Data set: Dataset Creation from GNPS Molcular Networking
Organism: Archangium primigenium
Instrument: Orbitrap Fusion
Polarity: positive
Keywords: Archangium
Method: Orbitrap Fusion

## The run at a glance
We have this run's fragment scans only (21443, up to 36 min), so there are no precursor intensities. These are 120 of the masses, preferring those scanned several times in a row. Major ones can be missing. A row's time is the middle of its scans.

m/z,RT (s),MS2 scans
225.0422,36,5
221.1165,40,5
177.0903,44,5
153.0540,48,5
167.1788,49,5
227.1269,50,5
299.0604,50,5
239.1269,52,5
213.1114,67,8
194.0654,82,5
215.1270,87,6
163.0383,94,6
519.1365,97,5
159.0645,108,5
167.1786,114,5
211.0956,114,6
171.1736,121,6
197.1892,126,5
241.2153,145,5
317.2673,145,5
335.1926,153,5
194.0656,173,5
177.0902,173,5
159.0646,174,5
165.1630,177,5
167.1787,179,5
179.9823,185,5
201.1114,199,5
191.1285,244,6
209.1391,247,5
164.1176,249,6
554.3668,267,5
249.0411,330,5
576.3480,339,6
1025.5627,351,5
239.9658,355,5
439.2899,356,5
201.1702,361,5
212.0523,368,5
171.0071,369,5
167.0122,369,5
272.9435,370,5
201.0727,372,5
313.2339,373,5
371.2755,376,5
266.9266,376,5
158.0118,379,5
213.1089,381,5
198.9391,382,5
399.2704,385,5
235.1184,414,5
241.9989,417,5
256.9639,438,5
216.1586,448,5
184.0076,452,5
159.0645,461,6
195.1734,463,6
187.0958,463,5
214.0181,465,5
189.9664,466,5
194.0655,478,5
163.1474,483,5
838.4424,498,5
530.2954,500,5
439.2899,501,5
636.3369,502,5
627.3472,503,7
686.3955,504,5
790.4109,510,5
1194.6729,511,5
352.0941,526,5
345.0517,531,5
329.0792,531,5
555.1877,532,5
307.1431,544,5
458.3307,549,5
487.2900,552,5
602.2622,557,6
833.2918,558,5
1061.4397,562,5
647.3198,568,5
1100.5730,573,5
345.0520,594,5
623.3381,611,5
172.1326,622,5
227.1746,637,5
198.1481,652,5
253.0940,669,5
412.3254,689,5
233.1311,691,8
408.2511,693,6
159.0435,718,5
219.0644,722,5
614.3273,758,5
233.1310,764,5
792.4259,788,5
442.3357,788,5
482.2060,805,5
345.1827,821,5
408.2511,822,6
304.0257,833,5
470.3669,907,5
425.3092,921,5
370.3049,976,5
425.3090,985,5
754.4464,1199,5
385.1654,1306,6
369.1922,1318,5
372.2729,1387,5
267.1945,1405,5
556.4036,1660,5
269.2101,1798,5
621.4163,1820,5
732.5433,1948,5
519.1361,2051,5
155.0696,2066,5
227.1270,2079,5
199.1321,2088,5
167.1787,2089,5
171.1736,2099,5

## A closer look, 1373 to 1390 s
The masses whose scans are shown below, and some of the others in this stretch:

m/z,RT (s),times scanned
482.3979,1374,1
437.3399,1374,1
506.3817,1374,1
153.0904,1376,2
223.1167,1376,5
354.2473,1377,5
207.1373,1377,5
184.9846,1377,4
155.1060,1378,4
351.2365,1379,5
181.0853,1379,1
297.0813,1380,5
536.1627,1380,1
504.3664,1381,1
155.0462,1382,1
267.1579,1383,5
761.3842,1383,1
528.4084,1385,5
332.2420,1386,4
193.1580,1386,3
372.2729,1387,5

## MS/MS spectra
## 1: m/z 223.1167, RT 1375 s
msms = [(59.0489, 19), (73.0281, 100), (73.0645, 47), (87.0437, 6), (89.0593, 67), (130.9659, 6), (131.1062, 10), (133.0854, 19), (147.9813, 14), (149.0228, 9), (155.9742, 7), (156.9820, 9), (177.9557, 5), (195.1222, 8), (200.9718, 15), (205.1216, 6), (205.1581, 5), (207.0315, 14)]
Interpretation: [M+H]+ of C9H18O6; best candidate, uncertain: 2-[2-[2-(2-hydroxyethoxy)ethoxy]ethoxy]ethyl formate, O=COCCOCCOCCOCCO.
Fragment ions: m/z 59.0489 C3H7O+; m/z 73.0281 C3H5O2+; m/z 73.0645 C4H9O+; m/z 87.0437 C4H7O2+; m/z 89.0593 C4H9O2+; m/z 131.1062 C7H15O2+ (C2H4O4 lost); m/z 133.0854 C6H13O3+ (C3H6O3 lost); m/z 195.1222 C8H19O5+ (CO lost)
Ranked candidates for C9H18O6 [M+H]+: 0.50 2-[2-[2-(2-hydroxyethoxy)ethoxy]ethoxy]ethyl formate, O=COCCOCCOCCOCCO; 0.50 something else

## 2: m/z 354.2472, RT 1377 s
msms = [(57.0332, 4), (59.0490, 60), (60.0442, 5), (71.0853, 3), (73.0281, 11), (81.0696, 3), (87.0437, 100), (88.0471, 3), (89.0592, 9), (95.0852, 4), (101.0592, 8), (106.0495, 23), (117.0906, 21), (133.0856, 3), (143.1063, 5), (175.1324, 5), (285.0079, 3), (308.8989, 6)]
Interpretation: Tentative composition C16H36NO7+.
Fragment ions: m/z 59.0490 C3H7O+; m/z 73.0281 C3H5O2+; m/z 87.0437 C4H7O2+; m/z 89.0592 C4H9O2+; m/z 101.0592 C5H9O2+; m/z 117.0906 C6H13O2+; m/z 143.1063 C8H15O2+; m/z 175.1324 C9H19O3+

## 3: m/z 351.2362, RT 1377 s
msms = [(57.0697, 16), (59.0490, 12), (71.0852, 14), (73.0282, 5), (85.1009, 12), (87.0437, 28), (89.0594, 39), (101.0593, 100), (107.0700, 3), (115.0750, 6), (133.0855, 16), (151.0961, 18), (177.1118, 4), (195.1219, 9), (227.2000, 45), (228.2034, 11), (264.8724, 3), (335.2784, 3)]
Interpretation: C17H35O7+; most likely C17H34O7 as [M+H]+. No structure assigned.
Fragment ions: m/z 57.0697 C4H9+; m/z 59.0490 C3H7O+; m/z 71.0852 C5H11+; m/z 73.0282 C3H5O2+; m/z 85.1009 C6H13+; m/z 87.0437 C4H7O2+; m/z 89.0594 C4H9O2+; m/z 101.0593 C5H9O2+; m/z 115.0750 C6H11O2+; m/z 133.0855 C6H13O3+; m/z 151.0961 C6H15O4+; m/z 177.1118 C8H17O4+; m/z 195.1219 C8H19O5+; m/z 227.2000 C14H27O2+

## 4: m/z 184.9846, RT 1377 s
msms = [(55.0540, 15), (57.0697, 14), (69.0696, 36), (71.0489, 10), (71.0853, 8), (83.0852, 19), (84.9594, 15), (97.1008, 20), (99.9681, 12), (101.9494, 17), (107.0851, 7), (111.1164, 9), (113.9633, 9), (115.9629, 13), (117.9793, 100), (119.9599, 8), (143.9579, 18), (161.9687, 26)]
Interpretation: Likely inorganic or metal-containing ion. This scan alone may not settle the call.

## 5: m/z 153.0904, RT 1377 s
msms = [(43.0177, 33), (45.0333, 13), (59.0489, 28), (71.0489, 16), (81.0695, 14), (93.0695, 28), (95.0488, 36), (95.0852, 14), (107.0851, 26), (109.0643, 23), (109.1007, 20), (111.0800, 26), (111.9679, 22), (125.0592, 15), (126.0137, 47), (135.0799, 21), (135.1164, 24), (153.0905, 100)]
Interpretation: C9H13O2+; most likely C9H12O2 as [M+H]+. No structure assigned.
Fragment ions: m/z 43.0177 C2H3O+; m/z 45.0333 C2H5O+; m/z 59.0489 C3H7O+ (C6H6O lost); m/z 71.0489 C4H7O+ (C5H6O lost); m/z 81.0695 C6H9+ (C3H4O2 lost); m/z 93.0695 C7H9+ (C2H4O2 lost); m/z 95.0488 C6H7O+ (C3H6O lost); m/z 95.0852 C7H11+ (C2H2O2 lost); m/z 107.0851 C8H11+ (CH2O2 lost); m/z 109.0643 C7H9O+ (C2H4O lost); m/z 109.1007 C8H13+ (CO2 lost); m/z 111.0800 C7H11O+ (C2H2O lost); m/z 125.0592 C7H9O2+ (C2H4 lost); m/z 135.0799 C9H11O+ (H2O lost); m/z 153.0905 C9H13O2+ precursor

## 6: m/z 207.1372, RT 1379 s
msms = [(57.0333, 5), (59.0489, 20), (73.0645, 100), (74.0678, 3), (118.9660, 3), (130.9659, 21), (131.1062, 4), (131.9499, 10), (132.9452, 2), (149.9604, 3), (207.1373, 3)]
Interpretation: Tentative composition C13H19O2+.
Fragment ions: m/z 57.0333 C3H5O+; m/z 59.0489 C3H7O+; m/z 73.0645 C4H9O+; m/z 207.1373 C13H19O2+ precursor

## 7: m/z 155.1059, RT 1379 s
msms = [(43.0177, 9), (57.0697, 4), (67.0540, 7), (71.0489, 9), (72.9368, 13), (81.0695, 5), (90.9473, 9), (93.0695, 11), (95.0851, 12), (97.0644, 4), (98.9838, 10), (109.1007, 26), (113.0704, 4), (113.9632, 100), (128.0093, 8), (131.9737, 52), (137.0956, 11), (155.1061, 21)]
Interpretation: C9H15O2+; most likely C9H14O2 as [M+H]+. No structure assigned. Some main peaks are unassigned, so the spectrum may be mixed.

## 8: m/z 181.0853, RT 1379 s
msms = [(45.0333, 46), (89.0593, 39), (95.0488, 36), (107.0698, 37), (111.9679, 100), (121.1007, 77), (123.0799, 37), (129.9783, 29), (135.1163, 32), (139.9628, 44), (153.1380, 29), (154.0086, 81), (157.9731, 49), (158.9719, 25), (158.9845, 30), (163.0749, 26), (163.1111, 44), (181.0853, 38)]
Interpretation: C10H13O3+; most likely C10H12O3 as [M+H]+. No structure assigned.

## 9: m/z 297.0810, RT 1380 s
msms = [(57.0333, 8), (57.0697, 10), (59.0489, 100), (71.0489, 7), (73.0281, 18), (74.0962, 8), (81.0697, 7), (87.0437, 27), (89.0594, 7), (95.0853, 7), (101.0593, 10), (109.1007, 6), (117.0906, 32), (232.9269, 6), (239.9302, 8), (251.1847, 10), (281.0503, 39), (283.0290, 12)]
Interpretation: Low-mass fragments fit 101.0593 C5H9O2+, 95.0853 C7H11+, 89.0594 C4H9O2+, 87.0437 C4H7O2+, 81.0697 C6H9+, 74.0962 C4H12N+, 73.0281 C3H5O2+, 71.0489 C4H7O+, 59.0489 C3H7O+, 57.0697 C4H9+, 57.0333 C3H5O+.

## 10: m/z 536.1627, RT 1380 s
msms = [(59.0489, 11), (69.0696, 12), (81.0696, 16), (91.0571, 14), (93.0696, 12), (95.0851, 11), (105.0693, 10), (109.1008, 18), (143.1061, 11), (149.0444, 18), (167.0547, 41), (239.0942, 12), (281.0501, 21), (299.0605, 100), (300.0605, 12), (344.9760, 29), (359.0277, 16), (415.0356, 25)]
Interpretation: Low-mass fragments fit 143.1061 C8H15O2+, 109.1008 C8H13+, 105.0693 C8H9+, 95.0851 C7H11+, 93.0696 C7H9+, 81.0696 C6H9+, 69.0696 C5H9+, 59.0489 C3H7O+.

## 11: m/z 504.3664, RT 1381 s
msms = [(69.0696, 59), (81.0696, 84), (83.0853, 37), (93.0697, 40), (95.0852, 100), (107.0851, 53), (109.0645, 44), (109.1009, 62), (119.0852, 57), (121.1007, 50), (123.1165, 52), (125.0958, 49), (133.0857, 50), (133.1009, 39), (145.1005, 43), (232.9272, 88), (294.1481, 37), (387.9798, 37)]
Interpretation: C30H50NO5+; most likely C30H46O5 as [M+NH4]+. No structure assigned.
Fragment ions: m/z 69.0696 C5H9+; m/z 81.0696 C6H9+; m/z 83.0853 C6H11+; m/z 93.0697 C7H9+; m/z 95.0852 C7H11+; m/z 107.0851 C8H11+; m/z 109.0645 C7H9O+; m/z 109.1009 C8H13+; m/z 119.0852 C9H11+; m/z 121.1007 C9H13+; m/z 123.1165 C9H15+; m/z 125.0958 C8H13O+; m/z 133.1009 C10H13+; m/z 145.1005 C11H13+

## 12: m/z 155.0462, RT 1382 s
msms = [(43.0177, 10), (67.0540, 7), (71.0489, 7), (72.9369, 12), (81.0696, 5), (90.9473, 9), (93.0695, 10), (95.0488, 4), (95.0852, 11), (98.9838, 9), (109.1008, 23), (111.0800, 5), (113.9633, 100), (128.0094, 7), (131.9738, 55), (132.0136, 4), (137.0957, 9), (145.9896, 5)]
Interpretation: Tentative composition C4H12O4P+. This spectrum alone may not be enough to confirm it. Some main peaks are unassigned, so the spectrum may be mixed.

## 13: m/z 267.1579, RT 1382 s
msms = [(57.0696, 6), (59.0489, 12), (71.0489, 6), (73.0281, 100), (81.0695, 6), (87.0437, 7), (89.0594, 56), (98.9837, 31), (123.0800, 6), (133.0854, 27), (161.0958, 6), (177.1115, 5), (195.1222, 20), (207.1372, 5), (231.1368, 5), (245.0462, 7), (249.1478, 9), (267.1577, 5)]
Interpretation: C15H23O4+; most likely C15H22O4 as [M+H]+. No structure assigned.
Fragment ions: m/z 57.0696 C4H9+; m/z 59.0489 C3H7O+; m/z 71.0489 C4H7O+; m/z 73.0281 C3H5O2+; m/z 81.0695 C6H9+; m/z 87.0437 C4H7O2+; m/z 123.0800 C8H11O+; m/z 161.0958 C11H13O+; m/z 207.1372 C13H19O2+ (C2H4O2 lost); m/z 231.1368 C15H19O2+ (2 H2O lost); m/z 249.1478 C15H21O3+ (H2O lost); m/z 267.1577 C15H23O4+ precursor

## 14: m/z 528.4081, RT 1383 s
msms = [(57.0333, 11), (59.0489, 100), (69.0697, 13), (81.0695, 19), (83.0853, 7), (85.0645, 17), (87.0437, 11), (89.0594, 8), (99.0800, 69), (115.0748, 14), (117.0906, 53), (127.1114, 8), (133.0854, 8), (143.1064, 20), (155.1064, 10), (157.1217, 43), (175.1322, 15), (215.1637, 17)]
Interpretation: C26H58NO9+; most likely C26H54O9 as [M+NH4]+. No structure assigned.
Fragment ions: m/z 57.0333 C3H5O+; m/z 59.0489 C3H7O+; m/z 69.0697 C5H9+; m/z 81.0695 C6H9+; m/z 83.0853 C6H11+; m/z 85.0645 C5H9O+; m/z 87.0437 C4H7O2+; m/z 89.0594 C4H9O2+; m/z 99.0800 C6H11O+; m/z 115.0748 C6H11O2+; m/z 117.0906 C6H13O2+; m/z 127.1114 C8H15O+; m/z 133.0854 C6H13O3+; m/z 143.1064 C8H15O2+; m/z 155.1064 C9H15O2+; m/z 157.1217 C9H17O2+; m/z 175.1322 C9H19O3+; m/z 215.1637 C12H23O3+

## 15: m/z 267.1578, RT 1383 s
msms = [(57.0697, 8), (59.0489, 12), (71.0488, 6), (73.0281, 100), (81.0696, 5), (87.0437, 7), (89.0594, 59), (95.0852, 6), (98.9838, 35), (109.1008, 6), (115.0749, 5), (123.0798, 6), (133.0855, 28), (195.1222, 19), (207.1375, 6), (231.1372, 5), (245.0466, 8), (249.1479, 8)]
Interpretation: C15H23O4+; most likely C15H22O4 as [M+H]+. No structure assigned.
Fragment ions: m/z 57.0697 C4H9+; m/z 59.0489 C3H7O+; m/z 71.0488 C4H7O+; m/z 73.0281 C3H5O2+; m/z 81.0696 C6H9+; m/z 87.0437 C4H7O2+; m/z 95.0852 C7H11+; m/z 109.1008 C8H13+; m/z 115.0749 C6H11O2+; m/z 123.0798 C8H11O+; m/z 207.1375 C13H19O2+ (C2H4O2 lost); m/z 231.1372 C15H19O2+ (2 H2O lost); m/z 249.1479 C15H21O3+ (H2O lost)

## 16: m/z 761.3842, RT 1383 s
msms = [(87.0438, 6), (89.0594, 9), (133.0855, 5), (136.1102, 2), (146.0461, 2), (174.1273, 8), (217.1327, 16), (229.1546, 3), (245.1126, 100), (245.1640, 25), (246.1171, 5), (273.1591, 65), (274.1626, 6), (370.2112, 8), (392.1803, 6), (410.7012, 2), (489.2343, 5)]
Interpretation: Low-mass fragments fit 174.1273 C12H16N+, 133.0855 C6H13O3+, 89.0594 C4H9O2+, 87.0438 C4H7O2+.

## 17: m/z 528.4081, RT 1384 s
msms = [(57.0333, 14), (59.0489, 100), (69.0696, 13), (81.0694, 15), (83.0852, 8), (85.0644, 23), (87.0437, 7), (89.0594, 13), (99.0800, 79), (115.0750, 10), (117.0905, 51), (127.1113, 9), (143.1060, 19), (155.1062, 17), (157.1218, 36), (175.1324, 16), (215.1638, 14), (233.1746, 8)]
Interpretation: C26H58NO9+; most likely C26H54O9 as [M+NH4]+. No structure assigned.
Fragment ions: m/z 57.0333 C3H5O+; m/z 59.0489 C3H7O+; m/z 69.0696 C5H9+; m/z 81.0694 C6H9+; m/z 83.0852 C6H11+; m/z 85.0644 C5H9O+; m/z 87.0437 C4H7O2+; m/z 89.0594 C4H9O2+; m/z 99.0800 C6H11O+; m/z 115.0750 C6H11O2+; m/z 117.0905 C6H13O2+; m/z 127.1113 C8H15O+; m/z 143.1060 C8H15O2+; m/z 155.1062 C9H15O2+; m/z 157.1218 C9H17O2+; m/z 175.1324 C9H19O3+; m/z 215.1638 C12H23O3+; m/z 233.1746 C12H25O4+

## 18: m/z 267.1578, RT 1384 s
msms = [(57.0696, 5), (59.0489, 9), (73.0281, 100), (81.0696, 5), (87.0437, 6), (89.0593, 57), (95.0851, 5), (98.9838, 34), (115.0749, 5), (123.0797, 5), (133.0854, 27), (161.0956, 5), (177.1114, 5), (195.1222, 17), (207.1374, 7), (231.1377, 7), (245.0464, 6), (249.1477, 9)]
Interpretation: C15H23O4+; most likely C15H22O4 as [M+H]+. No structure assigned.
Fragment ions: m/z 57.0696 C4H9+; m/z 59.0489 C3H7O+; m/z 73.0281 C3H5O2+; m/z 81.0696 C6H9+; m/z 87.0437 C4H7O2+; m/z 95.0851 C7H11+; m/z 115.0749 C6H11O2+; m/z 123.0797 C8H11O+; m/z 161.0956 C11H13O+; m/z 207.1374 C13H19O2+ (C2H4O2 lost); m/z 231.1377 C15H19O2+ (2 H2O lost); m/z 249.1477 C15H21O3+ (H2O lost)

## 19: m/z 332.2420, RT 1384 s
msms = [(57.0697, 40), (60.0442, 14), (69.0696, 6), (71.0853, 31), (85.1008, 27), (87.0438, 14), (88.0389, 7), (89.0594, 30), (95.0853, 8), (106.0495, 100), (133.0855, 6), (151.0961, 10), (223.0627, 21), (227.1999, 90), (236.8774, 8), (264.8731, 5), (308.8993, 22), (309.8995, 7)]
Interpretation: C17H34NO5+; most likely C17H33NO5 as [M+H]+. No structure assigned.
Fragment ions: m/z 57.0697 C4H9+; m/z 60.0442 C2H6NO+; m/z 69.0696 C5H9+; m/z 71.0853 C5H11+; m/z 85.1008 C6H13+; m/z 87.0438 C4H7O2+; m/z 88.0389 C3H6NO2+; m/z 95.0853 C7H11+; m/z 106.0495 C3H8NO3+; m/z 151.0961 C6H15O4+; m/z 227.1999 C14H27O2+

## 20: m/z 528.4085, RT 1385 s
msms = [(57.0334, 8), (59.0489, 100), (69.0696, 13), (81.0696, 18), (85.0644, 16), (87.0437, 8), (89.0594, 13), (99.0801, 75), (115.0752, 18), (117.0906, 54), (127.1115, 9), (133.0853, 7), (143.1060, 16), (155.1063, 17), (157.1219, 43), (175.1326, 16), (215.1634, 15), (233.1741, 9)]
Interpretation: C26H58NO9+; most likely C26H54O9 as [M+NH4]+. No structure assigned.
Fragment ions: m/z 57.0334 C3H5O+; m/z 59.0489 C3H7O+; m/z 69.0696 C5H9+; m/z 81.0696 C6H9+; m/z 85.0644 C5H9O+; m/z 87.0437 C4H7O2+; m/z 89.0594 C4H9O2+; m/z 99.0801 C6H11O+; m/z 115.0752 C6H11O2+; m/z 117.0906 C6H13O2+; m/z 127.1115 C8H15O+; m/z 133.0853 C6H13O3+; m/z 143.1060 C8H15O2+; m/z 155.1063 C9H15O2+; m/z 157.1219 C9H17O2+; m/z 175.1326 C9H19O3+; m/z 215.1634 C12H23O3+; m/z 233.1741 C12H25O4+

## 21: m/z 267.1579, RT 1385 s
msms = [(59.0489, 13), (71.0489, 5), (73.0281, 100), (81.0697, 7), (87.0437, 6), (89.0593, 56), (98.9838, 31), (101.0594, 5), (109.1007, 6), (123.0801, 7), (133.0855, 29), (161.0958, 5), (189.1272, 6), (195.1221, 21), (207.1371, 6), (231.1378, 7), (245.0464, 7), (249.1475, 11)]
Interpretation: C15H23O4+; most likely C15H22O4 as [M+H]+. No structure assigned.
Fragment ions: m/z 59.0489 C3H7O+; m/z 71.0489 C4H7O+; m/z 73.0281 C3H5O2+; m/z 81.0697 C6H9+; m/z 87.0437 C4H7O2+; m/z 101.0594 C5H9O2+; m/z 109.1007 C8H13+; m/z 123.0801 C8H11O+; m/z 161.0958 C11H13O+; m/z 189.1272 C13H17O+ (C2H6O3 lost); m/z 207.1371 C13H19O2+ (C2H4O2 lost); m/z 231.1378 C15H19O2+ (2 H2O lost); m/z 249.1475 C15H21O3+ (H2O lost)

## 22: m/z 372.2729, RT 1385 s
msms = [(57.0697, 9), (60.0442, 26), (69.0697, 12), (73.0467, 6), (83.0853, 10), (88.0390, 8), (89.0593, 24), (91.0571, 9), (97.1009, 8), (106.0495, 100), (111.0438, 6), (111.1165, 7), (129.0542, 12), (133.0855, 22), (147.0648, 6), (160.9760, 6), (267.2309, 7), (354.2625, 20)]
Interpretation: C20H38NO5+; most likely C20H37NO5 as [M+H]+. No structure assigned. Likely class: Carboxylic acids and derivatives.
Fragment ions: m/z 57.0697 C4H9+; m/z 60.0442 C2H6NO+; m/z 69.0697 C5H9+; m/z 83.0853 C6H11+; m/z 88.0390 C3H6NO2+; m/z 97.1009 C7H13+; m/z 106.0495 C3H8NO3+; m/z 111.0438 C6H7O2+; m/z 111.1165 C8H15+; m/z 129.0542 C6H9O3+; m/z 147.0648 C6H11O4+; m/z 267.2309 C17H31O2+; m/z 354.2625 C20H36NO4+ (H2O lost)

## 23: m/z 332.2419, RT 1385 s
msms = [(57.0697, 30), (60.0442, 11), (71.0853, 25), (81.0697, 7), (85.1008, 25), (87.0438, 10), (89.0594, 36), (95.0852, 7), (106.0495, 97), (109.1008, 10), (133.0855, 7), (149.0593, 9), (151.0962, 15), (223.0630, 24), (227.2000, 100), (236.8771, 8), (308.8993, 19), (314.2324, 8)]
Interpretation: C17H34NO5+; most likely C17H33NO5 as [M+H]+. No structure assigned.
Fragment ions: m/z 57.0697 C4H9+; m/z 60.0442 C2H6NO+; m/z 71.0853 C5H11+; m/z 81.0697 C6H9+; m/z 85.1008 C6H13+; m/z 87.0438 C4H7O2+; m/z 95.0852 C7H11+; m/z 106.0495 C3H8NO3+; m/z 109.1008 C8H13+; m/z 149.0593 C9H9O2+; m/z 151.0962 C6H15O4+; m/z 227.2000 C14H27O2+; m/z 314.2324 C17H32NO4+ (H2O lost)

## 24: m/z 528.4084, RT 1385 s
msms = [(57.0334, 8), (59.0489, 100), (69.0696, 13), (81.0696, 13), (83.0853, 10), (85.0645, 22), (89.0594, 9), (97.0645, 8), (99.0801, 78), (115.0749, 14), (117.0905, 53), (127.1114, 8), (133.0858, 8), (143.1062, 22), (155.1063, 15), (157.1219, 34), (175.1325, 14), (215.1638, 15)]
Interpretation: C26H58NO9+; most likely C26H54O9 as [M+NH4]+. No structure assigned.
Fragment ions: m/z 57.0334 C3H5O+; m/z 59.0489 C3H7O+; m/z 69.0696 C5H9+; m/z 81.0696 C6H9+; m/z 83.0853 C6H11+; m/z 85.0645 C5H9O+; m/z 89.0594 C4H9O2+; m/z 97.0645 C6H9O+; m/z 99.0801 C6H11O+; m/z 115.0749 C6H11O2+; m/z 117.0905 C6H13O2+; m/z 127.1114 C8H15O+; m/z 133.0858 C6H13O3+; m/z 143.1062 C8H15O2+; m/z 155.1063 C9H15O2+; m/z 157.1219 C9H17O2+; m/z 175.1325 C9H19O3+; m/z 215.1638 C12H23O3+

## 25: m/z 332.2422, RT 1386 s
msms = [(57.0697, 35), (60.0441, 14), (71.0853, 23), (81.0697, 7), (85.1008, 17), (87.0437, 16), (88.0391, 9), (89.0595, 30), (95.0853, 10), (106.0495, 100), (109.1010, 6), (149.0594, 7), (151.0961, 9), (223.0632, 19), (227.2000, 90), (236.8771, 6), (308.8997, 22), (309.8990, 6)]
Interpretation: C17H34NO5+; most likely C17H33NO5 as [M+H]+. No structure assigned.
Fragment ions: m/z 57.0697 C4H9+; m/z 60.0441 C2H6NO+; m/z 71.0853 C5H11+; m/z 81.0697 C6H9+; m/z 85.1008 C6H13+; m/z 87.0437 C4H7O2+; m/z 88.0391 C3H6NO2+; m/z 95.0853 C7H11+; m/z 106.0495 C3H8NO3+; m/z 109.1010 C8H13+; m/z 149.0594 C9H9O2+; m/z 151.0961 C6H15O4+; m/z 227.2000 C14H27O2+

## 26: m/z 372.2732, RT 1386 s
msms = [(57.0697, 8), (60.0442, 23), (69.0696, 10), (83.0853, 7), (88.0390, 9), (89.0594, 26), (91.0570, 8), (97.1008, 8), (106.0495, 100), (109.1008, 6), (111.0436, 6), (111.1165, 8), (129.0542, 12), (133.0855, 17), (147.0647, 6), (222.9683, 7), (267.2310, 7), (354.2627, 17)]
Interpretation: C20H38NO5+; most likely C20H37NO5 as [M+H]+. No structure assigned. Likely class: Carboxylic acids and derivatives.
Fragment ions: m/z 57.0697 C4H9+; m/z 60.0442 C2H6NO+; m/z 69.0696 C5H9+; m/z 83.0853 C6H11+; m/z 88.0390 C3H6NO2+; m/z 97.1008 C7H13+; m/z 106.0495 C3H8NO3+; m/z 109.1008 C8H13+; m/z 111.0436 C6H7O2+; m/z 111.1165 C8H15+; m/z 129.0542 C6H9O3+; m/z 147.0647 C6H11O4+; m/z 267.2310 C17H31O2+; m/z 354.2627 C20H36NO4+ (H2O lost)

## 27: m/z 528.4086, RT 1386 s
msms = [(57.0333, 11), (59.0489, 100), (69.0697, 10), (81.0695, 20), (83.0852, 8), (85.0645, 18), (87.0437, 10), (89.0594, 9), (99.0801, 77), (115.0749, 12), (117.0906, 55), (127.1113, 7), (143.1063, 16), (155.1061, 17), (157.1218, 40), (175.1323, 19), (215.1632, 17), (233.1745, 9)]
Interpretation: C26H58NO9+; most likely C26H54O9 as [M+NH4]+. No structure assigned.
Fragment ions: m/z 57.0333 C3H5O+; m/z 59.0489 C3H7O+; m/z 69.0697 C5H9+; m/z 81.0695 C6H9+; m/z 83.0852 C6H11+; m/z 85.0645 C5H9O+; m/z 87.0437 C4H7O2+; m/z 89.0594 C4H9O2+; m/z 99.0801 C6H11O+; m/z 115.0749 C6H11O2+; m/z 117.0906 C6H13O2+; m/z 127.1113 C8H15O+; m/z 143.1063 C8H15O2+; m/z 155.1061 C9H15O2+; m/z 157.1218 C9H17O2+; m/z 175.1323 C9H19O3+; m/z 215.1632 C12H23O3+; m/z 233.1745 C12H25O4+

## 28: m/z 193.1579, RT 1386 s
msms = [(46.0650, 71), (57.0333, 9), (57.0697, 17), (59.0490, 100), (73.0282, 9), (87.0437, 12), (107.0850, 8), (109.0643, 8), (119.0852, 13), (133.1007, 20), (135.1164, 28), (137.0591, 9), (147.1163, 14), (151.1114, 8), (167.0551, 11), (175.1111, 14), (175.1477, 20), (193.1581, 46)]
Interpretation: Composition C13H21O+; not identified further.
Fragment ions: m/z 57.0333 C3H5O+; m/z 57.0697 C4H9+; m/z 59.0490 C3H7O+; m/z 107.0850 C8H11+ (C5H10O lost); m/z 109.0643 C7H9O+ (C6H12 lost); m/z 119.0852 C9H11+ (C4H10O lost); m/z 133.1007 C10H13+ (C3H8O lost); m/z 135.1164 C10H15+ (C3H6O lost); m/z 147.1163 C11H15+ (C2H6O lost); m/z 151.1114 C10H15O+ (C3H6 lost); m/z 175.1477 C13H19+ (H2O lost); m/z 193.1581 C13H21O+ precursor

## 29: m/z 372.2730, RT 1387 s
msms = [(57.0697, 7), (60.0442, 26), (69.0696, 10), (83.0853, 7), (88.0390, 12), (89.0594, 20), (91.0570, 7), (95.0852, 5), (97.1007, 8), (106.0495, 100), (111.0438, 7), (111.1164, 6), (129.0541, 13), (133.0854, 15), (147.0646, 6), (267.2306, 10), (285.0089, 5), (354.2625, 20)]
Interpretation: C20H38NO5+; most likely C20H37NO5 as [M+H]+. No structure assigned. Likely class: Carboxylic acids and derivatives.
Fragment ions: m/z 57.0697 C4H9+; m/z 60.0442 C2H6NO+; m/z 69.0696 C5H9+; m/z 83.0853 C6H11+; m/z 88.0390 C3H6NO2+; m/z 95.0852 C7H11+; m/z 97.1007 C7H13+; m/z 106.0495 C3H8NO3+; m/z 111.0438 C6H7O2+; m/z 111.1164 C8H15+; m/z 129.0541 C6H9O3+; m/z 147.0646 C6H11O4+; m/z 267.2306 C17H31O2+; m/z 354.2625 C20H36NO4+ (H2O lost)

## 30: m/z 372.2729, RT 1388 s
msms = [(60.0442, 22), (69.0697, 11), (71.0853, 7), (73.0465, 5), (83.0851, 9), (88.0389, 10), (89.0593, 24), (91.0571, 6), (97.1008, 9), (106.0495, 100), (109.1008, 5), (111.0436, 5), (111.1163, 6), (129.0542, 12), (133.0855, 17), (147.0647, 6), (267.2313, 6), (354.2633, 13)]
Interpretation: C20H38NO5+; most likely C20H37NO5 as [M+H]+. No structure assigned. Likely class: Carboxylic acids and derivatives.
Fragment ions: m/z 60.0442 C2H6NO+; m/z 69.0697 C5H9+; m/z 71.0853 C5H11+; m/z 83.0851 C6H11+; m/z 88.0389 C3H6NO2+; m/z 97.1008 C7H13+; m/z 106.0495 C3H8NO3+; m/z 109.1008 C8H13+; m/z 111.0436 C6H7O2+; m/z 111.1163 C8H15+; m/z 129.0542 C6H9O3+; m/z 147.0647 C6H11O4+; m/z 267.2313 C17H31O2+; m/z 354.2633 C20H36NO4+ (H2O lost)

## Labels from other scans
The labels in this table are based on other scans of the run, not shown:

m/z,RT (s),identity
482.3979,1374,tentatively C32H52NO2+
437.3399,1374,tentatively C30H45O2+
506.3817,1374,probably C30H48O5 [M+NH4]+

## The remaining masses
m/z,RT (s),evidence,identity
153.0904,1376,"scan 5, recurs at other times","probably C9H12O2 [M+H]+ (perhaps background, or a peak's tail)"
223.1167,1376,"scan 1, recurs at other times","tentatively 2-[2-[2-(2-hydroxyethoxy)ethoxy]ethoxy]ethyl formate, C9H18O6 [M+H]+, usually a lab contaminant (perhaps background, or a peak's tail)"
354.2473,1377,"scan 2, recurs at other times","tentatively C16H36NO7+ (perhaps background, or a peak's tail)"
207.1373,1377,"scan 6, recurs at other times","tentatively C13H19O2+ (perhaps background, or a peak's tail)"
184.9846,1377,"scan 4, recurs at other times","probably an inorganic or metal-containing ion (perhaps background, or a peak's tail)"
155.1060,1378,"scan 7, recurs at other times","probably C9H14O2 [M+H]+ (the spectrum may be mixed) (perhaps background, or a peak's tail)"
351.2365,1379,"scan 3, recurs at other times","probably C17H34O7 [M+H]+ (perhaps background, or a peak's tail)"
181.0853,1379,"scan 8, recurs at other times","probably C10H12O3 [M+H]+ (perhaps background, or a peak's tail)"
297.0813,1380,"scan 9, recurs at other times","unknown (perhaps background, or a peak's tail)"
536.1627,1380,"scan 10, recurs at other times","unknown (perhaps background, or a peak's tail)"
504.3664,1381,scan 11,probably C30H46O5 [M+NH4]+
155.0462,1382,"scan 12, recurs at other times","tentatively C4H12O4P+ (the spectrum may be mixed) (perhaps background, or a peak's tail)"
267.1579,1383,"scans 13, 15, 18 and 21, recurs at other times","probably C15H22O4 [M+H]+ (perhaps background, or a peak's tail)"
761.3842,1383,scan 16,unknown
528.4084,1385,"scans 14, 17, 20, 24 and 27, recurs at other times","probably C26H54O9 [M+NH4]+ (perhaps background, or a peak's tail)"
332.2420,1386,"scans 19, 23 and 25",probably C17H33NO5 [M+H]+
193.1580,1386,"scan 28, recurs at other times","C13H21O+ (perhaps background, or a peak's tail)"
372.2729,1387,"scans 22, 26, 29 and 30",probably C20H37NO5 [M+H]+